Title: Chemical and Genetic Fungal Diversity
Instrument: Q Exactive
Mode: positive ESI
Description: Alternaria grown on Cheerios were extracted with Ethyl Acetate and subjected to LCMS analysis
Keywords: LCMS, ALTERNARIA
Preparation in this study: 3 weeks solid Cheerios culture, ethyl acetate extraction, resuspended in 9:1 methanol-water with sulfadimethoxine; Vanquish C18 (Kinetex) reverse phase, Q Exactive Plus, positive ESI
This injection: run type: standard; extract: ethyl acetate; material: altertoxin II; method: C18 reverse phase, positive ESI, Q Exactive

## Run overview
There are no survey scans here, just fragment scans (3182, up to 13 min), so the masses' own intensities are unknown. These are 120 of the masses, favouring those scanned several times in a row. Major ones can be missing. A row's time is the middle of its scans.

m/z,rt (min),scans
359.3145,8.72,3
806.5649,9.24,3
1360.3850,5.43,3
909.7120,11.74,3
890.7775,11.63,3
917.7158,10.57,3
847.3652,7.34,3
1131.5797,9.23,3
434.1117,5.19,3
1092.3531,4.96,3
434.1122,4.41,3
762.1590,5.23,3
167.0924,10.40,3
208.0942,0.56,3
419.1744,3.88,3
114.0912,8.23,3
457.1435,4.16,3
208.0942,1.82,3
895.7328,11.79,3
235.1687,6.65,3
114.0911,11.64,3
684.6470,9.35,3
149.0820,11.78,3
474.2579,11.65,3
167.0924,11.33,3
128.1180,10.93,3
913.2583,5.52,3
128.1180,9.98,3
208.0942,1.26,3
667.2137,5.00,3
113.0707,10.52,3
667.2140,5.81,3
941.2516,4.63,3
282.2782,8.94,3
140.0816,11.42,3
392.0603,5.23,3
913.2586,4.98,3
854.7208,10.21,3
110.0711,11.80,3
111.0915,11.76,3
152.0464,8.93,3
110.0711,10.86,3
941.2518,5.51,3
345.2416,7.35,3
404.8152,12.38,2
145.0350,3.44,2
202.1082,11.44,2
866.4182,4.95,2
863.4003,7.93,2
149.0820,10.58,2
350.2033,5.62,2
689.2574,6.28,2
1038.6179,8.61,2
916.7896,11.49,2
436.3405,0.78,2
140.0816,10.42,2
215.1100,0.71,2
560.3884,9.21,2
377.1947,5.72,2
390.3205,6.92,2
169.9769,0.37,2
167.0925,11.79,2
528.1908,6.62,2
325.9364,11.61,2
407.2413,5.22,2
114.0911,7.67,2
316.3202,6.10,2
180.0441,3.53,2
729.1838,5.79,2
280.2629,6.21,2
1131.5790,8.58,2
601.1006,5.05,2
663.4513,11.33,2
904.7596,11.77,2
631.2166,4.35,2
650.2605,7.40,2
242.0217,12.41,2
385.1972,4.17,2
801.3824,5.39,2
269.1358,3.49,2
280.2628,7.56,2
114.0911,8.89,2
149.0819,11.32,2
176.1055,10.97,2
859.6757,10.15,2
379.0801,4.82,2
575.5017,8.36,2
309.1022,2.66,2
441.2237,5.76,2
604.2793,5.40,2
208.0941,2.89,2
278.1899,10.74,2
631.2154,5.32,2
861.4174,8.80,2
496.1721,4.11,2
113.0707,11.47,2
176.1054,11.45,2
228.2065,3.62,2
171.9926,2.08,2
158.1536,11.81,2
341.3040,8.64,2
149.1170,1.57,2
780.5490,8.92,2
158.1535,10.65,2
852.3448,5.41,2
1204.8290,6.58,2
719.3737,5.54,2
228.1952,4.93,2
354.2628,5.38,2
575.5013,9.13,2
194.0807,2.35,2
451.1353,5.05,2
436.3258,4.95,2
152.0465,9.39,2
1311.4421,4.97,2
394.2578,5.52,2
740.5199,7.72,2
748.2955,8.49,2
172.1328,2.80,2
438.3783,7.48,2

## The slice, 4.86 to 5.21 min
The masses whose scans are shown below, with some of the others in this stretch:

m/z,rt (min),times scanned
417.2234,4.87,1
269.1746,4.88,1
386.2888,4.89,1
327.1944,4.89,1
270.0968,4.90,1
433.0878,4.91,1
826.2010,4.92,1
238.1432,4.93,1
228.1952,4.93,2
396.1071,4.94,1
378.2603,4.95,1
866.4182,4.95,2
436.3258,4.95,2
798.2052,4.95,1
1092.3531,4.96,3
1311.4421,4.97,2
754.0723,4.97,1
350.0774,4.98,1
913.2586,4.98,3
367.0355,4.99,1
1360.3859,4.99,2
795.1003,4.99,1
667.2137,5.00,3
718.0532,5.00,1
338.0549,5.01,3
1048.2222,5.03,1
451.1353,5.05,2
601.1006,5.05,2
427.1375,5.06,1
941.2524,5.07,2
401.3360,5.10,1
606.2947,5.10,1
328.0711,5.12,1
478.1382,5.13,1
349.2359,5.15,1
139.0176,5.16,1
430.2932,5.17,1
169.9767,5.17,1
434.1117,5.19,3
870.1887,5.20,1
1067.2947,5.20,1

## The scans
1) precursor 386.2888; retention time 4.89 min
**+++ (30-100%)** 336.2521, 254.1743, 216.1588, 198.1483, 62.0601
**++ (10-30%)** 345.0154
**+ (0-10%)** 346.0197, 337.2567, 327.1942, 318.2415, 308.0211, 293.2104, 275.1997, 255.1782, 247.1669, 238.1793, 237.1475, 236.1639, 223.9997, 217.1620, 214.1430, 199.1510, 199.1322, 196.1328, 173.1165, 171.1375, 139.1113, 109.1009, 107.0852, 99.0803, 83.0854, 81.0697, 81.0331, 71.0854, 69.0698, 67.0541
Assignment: Ion C21H40NO5+, likely [M+H]+ of C21H39NO5; structure open. (p = 0.95).
Peak formulas, by exact mass:
336.2521 C20H34NO3+
318.2415 C20H32NO2+
293.2104 C18H29O3+
254.1743 C14H24NO3+
216.1588 C11H22NO3+
214.1430 C11H20NO3+
199.1322 C11H19O3+
198.1483 C11H20NO2+
196.1328 C11H18NO2+
109.1009 C8H13+
62.0601 C2H8NO+

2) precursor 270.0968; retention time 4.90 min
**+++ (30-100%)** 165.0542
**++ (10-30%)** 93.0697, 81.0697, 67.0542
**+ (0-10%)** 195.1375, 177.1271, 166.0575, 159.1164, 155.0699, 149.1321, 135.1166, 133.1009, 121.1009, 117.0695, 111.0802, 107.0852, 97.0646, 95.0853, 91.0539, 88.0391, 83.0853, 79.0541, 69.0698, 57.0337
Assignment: Best ion formula, uncertain: C12H16NO6+. (p = 0.61).
Peak formulas, by exact mass:
165.0542 C9H9O3+
155.0699 C8H11O3+
121.1009 C9H13+
107.0852 C8H11+
95.0853 C7H11+
93.0697 C7H9+
83.0853 C6H11+
81.0697 C6H9+
79.0541 C6H7+
69.0698 C5H9+
67.0542 C5H7+
57.0337 C3H5O+

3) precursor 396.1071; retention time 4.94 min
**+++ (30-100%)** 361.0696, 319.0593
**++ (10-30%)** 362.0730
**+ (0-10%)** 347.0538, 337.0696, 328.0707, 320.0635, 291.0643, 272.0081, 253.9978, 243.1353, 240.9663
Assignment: Best ion formula, uncertain: C21H18NO7+. (p = 0.80).
Peak formulas, by exact mass:
361.0696 C21H13O6+ (H2O + NH3 lost)
319.0593 C19H11O5+ (C2H7NO2 lost)
291.0643 C18H11O4+

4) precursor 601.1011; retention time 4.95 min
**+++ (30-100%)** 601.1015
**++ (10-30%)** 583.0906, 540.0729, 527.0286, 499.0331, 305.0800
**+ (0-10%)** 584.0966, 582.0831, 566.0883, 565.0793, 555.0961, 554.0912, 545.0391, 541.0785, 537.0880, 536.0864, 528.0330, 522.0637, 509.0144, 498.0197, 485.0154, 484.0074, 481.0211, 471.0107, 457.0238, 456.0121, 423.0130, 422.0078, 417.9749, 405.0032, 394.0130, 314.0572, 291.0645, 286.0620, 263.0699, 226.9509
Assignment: The ion is best explained as C24H16F3N8O8+.
Peak formulas, by exact mass:
601.1015 precursor
583.0906 C24H14F3N8O7+ (H2O lost)
582.0831 C24H13F3N8O7+•
566.0883 C24H13F3N8O6+•
565.0793 C24H12F3N8O6+ (2 H2O lost)
555.0961 C23H14F3N8O6+ (CH2O2 lost)
554.0912 C23H13F3N8O6+•
545.0391 C20H8F3N8O8+ (C4H8 lost)
537.0880 C23H12F3N8O5+ (CH2O2 + H2O lost)
536.0864 C24H14F2N6O7+•

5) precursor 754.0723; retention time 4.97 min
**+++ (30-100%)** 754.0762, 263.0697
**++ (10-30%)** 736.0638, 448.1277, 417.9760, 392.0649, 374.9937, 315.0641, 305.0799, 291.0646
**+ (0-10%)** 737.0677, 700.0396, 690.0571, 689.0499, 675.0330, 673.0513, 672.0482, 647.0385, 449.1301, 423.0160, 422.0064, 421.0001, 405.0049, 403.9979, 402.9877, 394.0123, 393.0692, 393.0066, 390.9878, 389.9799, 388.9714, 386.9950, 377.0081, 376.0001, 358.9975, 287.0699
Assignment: Precursor loses H2O to 736.0638, 3 H2O to 700.0396, CH2O2 + H2O to 690.0571. No confident formula. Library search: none.

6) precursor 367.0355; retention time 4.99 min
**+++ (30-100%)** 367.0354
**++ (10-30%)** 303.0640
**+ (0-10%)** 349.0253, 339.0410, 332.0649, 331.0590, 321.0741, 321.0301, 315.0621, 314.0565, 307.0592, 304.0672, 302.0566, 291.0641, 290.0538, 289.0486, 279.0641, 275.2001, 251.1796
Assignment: The ion is C20H12ClO5+. (p = 0.97).
Peak formulas, by exact mass:
367.0354 precursor
349.0253 C20H10ClO4+ (H2O lost)
339.0410 C19H12ClO4+ (CO lost)
331.0590 C20H11O5+ (HCl lost)
321.0301 C19H10ClO3+ (CH2O2 lost)
307.0592 C18H11O5+ (C2HCl lost)
303.0640 C19H11O4+ (CHClO lost)
302.0566 C19H10O4+•
291.0641 C18H11O4+ (C2HClO lost)

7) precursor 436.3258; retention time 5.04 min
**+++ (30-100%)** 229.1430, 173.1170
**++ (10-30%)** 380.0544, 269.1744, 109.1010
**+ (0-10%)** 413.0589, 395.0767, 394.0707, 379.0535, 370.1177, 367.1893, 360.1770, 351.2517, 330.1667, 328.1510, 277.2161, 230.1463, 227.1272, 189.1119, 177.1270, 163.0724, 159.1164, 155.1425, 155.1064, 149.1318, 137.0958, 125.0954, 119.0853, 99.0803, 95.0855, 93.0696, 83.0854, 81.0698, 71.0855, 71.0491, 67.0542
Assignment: Ion C22H46NO7+, likely [M+NH4]+ of C22H42O7; structure open. (p = 0.98). Class: Fatty Acyls.
Peak formulas, by exact mass:
351.2517 C21H35O4+
229.1430 C12H21O4+
227.1272 C12H19O4+
173.1170 C9H17O3+
155.1064 C9H15O2+
109.1010 C8H13+
81.0698 C6H9+
71.0491 C4H7O+
67.0542 C5H7+

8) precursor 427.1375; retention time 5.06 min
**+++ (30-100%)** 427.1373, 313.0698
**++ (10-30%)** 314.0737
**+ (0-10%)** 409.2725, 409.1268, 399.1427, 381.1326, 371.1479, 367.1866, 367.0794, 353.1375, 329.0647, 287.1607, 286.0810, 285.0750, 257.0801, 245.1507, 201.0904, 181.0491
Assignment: Ion C23H23O8+, likely [M+H]+ of C23H22O8; structure open. (p = 0.92).
Peak formulas, by exact mass:
427.1373 precursor
409.1268 C23H21O7+ (H2O lost)
399.1427 C22H23O7+ (CO lost)
371.1479 C21H23O6+ (C2O2 lost)
367.0794 C20H15O7+ (C3H8O lost)
313.0698 C17H13O6+
285.0750 C16H13O5+
257.0801 C15H13O4+
181.0491 C9H9O4+

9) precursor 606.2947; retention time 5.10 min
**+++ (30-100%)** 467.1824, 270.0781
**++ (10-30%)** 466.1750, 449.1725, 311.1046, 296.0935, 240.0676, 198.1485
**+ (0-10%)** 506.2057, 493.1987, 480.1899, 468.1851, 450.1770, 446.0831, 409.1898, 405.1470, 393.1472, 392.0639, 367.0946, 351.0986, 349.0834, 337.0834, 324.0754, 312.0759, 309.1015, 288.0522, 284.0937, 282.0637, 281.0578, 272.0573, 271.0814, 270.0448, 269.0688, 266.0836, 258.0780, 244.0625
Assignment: Tentative formulas, best first: C37H40N3O5+ 0.15. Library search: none.

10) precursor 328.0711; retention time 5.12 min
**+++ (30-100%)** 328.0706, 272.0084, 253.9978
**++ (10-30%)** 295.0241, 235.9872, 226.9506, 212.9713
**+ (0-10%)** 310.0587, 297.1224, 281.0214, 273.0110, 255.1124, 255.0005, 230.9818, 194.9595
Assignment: Reads as iron adduct ion (FeC12H20N2O5+). (p = 0.50)

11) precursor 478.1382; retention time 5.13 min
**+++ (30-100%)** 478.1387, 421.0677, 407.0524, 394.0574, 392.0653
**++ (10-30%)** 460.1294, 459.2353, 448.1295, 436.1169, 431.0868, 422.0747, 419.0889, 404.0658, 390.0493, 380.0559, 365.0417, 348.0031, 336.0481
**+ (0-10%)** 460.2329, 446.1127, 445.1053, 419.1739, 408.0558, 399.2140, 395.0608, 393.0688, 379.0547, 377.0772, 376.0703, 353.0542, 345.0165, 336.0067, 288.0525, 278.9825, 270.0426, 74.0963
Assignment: Precursor loses CH4O to 446.1127, C4H8 to 422.0747. Tentative formulas, best first: C28H20N3O5+ 0.62. Under C28H20N3O5+: assigned product ions: 460.1294 C28H18N3O4+, 448.1295 C27H18N3O4+, 446.1127 C27H16N3O4+, 436.1169 C27H18NO5+. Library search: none.

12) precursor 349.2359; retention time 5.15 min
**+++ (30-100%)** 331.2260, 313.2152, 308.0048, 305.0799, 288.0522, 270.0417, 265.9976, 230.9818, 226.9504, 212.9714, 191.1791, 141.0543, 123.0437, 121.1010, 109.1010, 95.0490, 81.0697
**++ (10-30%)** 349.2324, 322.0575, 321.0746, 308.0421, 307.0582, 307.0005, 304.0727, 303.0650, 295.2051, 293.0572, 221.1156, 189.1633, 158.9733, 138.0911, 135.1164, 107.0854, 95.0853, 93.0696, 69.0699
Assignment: Ion C21H33O4+, likely [M+H]+ of C21H32O4; structure open.

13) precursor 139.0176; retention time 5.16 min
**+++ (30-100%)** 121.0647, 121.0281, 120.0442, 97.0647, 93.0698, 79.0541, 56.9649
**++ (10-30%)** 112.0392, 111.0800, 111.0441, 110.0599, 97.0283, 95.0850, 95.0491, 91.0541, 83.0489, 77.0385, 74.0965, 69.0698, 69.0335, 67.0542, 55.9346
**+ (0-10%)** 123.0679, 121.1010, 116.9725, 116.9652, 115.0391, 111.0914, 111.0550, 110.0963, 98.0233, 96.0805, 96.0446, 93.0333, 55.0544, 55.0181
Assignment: Reads as calcium adduct ion (CaC4H7N2O+). A better scan would help confirm this. (p = 0.77)

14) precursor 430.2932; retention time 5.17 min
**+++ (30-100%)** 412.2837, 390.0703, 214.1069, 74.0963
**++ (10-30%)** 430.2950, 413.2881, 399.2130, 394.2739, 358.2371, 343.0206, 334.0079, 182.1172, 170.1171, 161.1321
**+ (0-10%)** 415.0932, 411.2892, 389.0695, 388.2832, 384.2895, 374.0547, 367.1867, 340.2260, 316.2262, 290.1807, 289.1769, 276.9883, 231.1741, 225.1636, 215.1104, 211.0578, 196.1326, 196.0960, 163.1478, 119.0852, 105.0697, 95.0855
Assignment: Tentatively CCC(C)c1c(O)c(C(=O)C2C3C(C)CC(C)CC3C=CC2C2(C)OC2C)c(O)n1C (C26H39NO4, [M+H]+). (p = 0.69).
Chance of each structure for C26H39NO4 [M+H]+:
CCC(C)c1c(O)c(C(=O)C2C3C(C)CC(C)CC3C=CC2C2(C)OC2C)c(O)n1C, p=0.69
C=C(C(C)O)C1C=CC2CC(C)CC(C)C2C1C(O)=C1C(=O)C(C(C)CC)N(C)C1=O, p=0.08
CC1=CC2CC(C)CC(C)C2C(C(=O)C2=C(O)C(C(C)C)N(C)C2=O)C1C1(C)OC1C, p=0.03
none of these, p=0.20
Peak formulas, by exact mass:
430.2950 precursor
412.2837 C26H38NO3+ (H2O lost)
394.2739 C26H36NO2+ (2 H2O lost)
388.2832 C24H38NO3+ (C2H2O lost)
384.2895 C25H38NO2+ (CH2O2 lost)
358.2371 C22H32NO3+ (C4H8O lost)
340.2260 C22H30NO2+ (C4H10O2 lost)
316.2262 C20H30NO2+
231.1741 C16H23O+
225.1636 C17H21+
214.1069 C10H16NO4+
196.1326 C11H18NO2+
196.0960 C10H14NO3+
182.1172 C10H16NO2+
170.1171 C9H16NO2+
163.1478 C12H19+
161.1321 C12H17+
119.0852 C9H11+
105.0697 C8H9+
95.0855 C7H11+
74.0963 C4H12N+

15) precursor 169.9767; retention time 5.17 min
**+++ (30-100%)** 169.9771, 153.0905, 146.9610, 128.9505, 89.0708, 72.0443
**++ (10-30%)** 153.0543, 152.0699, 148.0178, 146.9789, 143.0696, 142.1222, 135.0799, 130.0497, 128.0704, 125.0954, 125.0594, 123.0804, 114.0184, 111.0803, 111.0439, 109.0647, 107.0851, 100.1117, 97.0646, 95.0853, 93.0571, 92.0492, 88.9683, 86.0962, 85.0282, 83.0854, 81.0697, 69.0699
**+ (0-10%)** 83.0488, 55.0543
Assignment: No confident formula. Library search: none.

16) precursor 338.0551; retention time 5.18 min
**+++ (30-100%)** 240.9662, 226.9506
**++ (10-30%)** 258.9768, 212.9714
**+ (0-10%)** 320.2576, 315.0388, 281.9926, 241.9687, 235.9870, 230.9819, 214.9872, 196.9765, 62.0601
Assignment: Likely inorganic or metal-containing ion. (p = 0.80)

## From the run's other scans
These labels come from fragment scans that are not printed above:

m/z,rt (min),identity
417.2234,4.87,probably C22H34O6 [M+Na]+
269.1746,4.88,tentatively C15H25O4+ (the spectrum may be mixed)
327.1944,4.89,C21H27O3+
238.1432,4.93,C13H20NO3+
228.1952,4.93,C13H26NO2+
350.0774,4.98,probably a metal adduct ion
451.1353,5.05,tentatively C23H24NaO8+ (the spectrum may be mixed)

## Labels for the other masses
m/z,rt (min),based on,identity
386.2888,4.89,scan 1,probably C21H39NO5 [M+H]+
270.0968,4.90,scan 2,tentatively C12H16NO6+
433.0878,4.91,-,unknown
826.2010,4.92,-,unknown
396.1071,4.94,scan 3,tentatively C21H18NO7+
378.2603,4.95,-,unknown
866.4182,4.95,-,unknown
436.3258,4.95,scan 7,probably C22H42O7 [M+NH4]+
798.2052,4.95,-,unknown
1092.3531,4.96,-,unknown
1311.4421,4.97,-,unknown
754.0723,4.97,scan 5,unknown
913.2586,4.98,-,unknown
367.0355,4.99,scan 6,C20H12ClO5+
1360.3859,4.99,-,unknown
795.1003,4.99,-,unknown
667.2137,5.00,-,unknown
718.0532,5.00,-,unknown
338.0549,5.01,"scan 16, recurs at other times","probably an inorganic or metal-containing ion (perhaps background, or a peak's tail)"
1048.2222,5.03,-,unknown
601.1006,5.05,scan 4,C24H16F3N8O8+
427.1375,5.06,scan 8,probably C23H22O8 [M+H]+
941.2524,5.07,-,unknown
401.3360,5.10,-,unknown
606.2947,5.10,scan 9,unknown
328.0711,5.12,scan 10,probably an iron adduct ion
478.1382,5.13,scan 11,unknown
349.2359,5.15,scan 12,probably C21H32O4 [M+H]+
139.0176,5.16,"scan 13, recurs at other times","probably a calcium adduct ion (perhaps background, or a peak's tail)"
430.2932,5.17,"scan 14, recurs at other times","tentatively CCC(C)c1c(O)c(C(=O)C2C3C(C)CC(C)CC3C=CC2C2(C)OC2C)c(O)n1C, C26H39NO4 [M+H]+ (perhaps background, or a peak's tail)"
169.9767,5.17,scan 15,unknown
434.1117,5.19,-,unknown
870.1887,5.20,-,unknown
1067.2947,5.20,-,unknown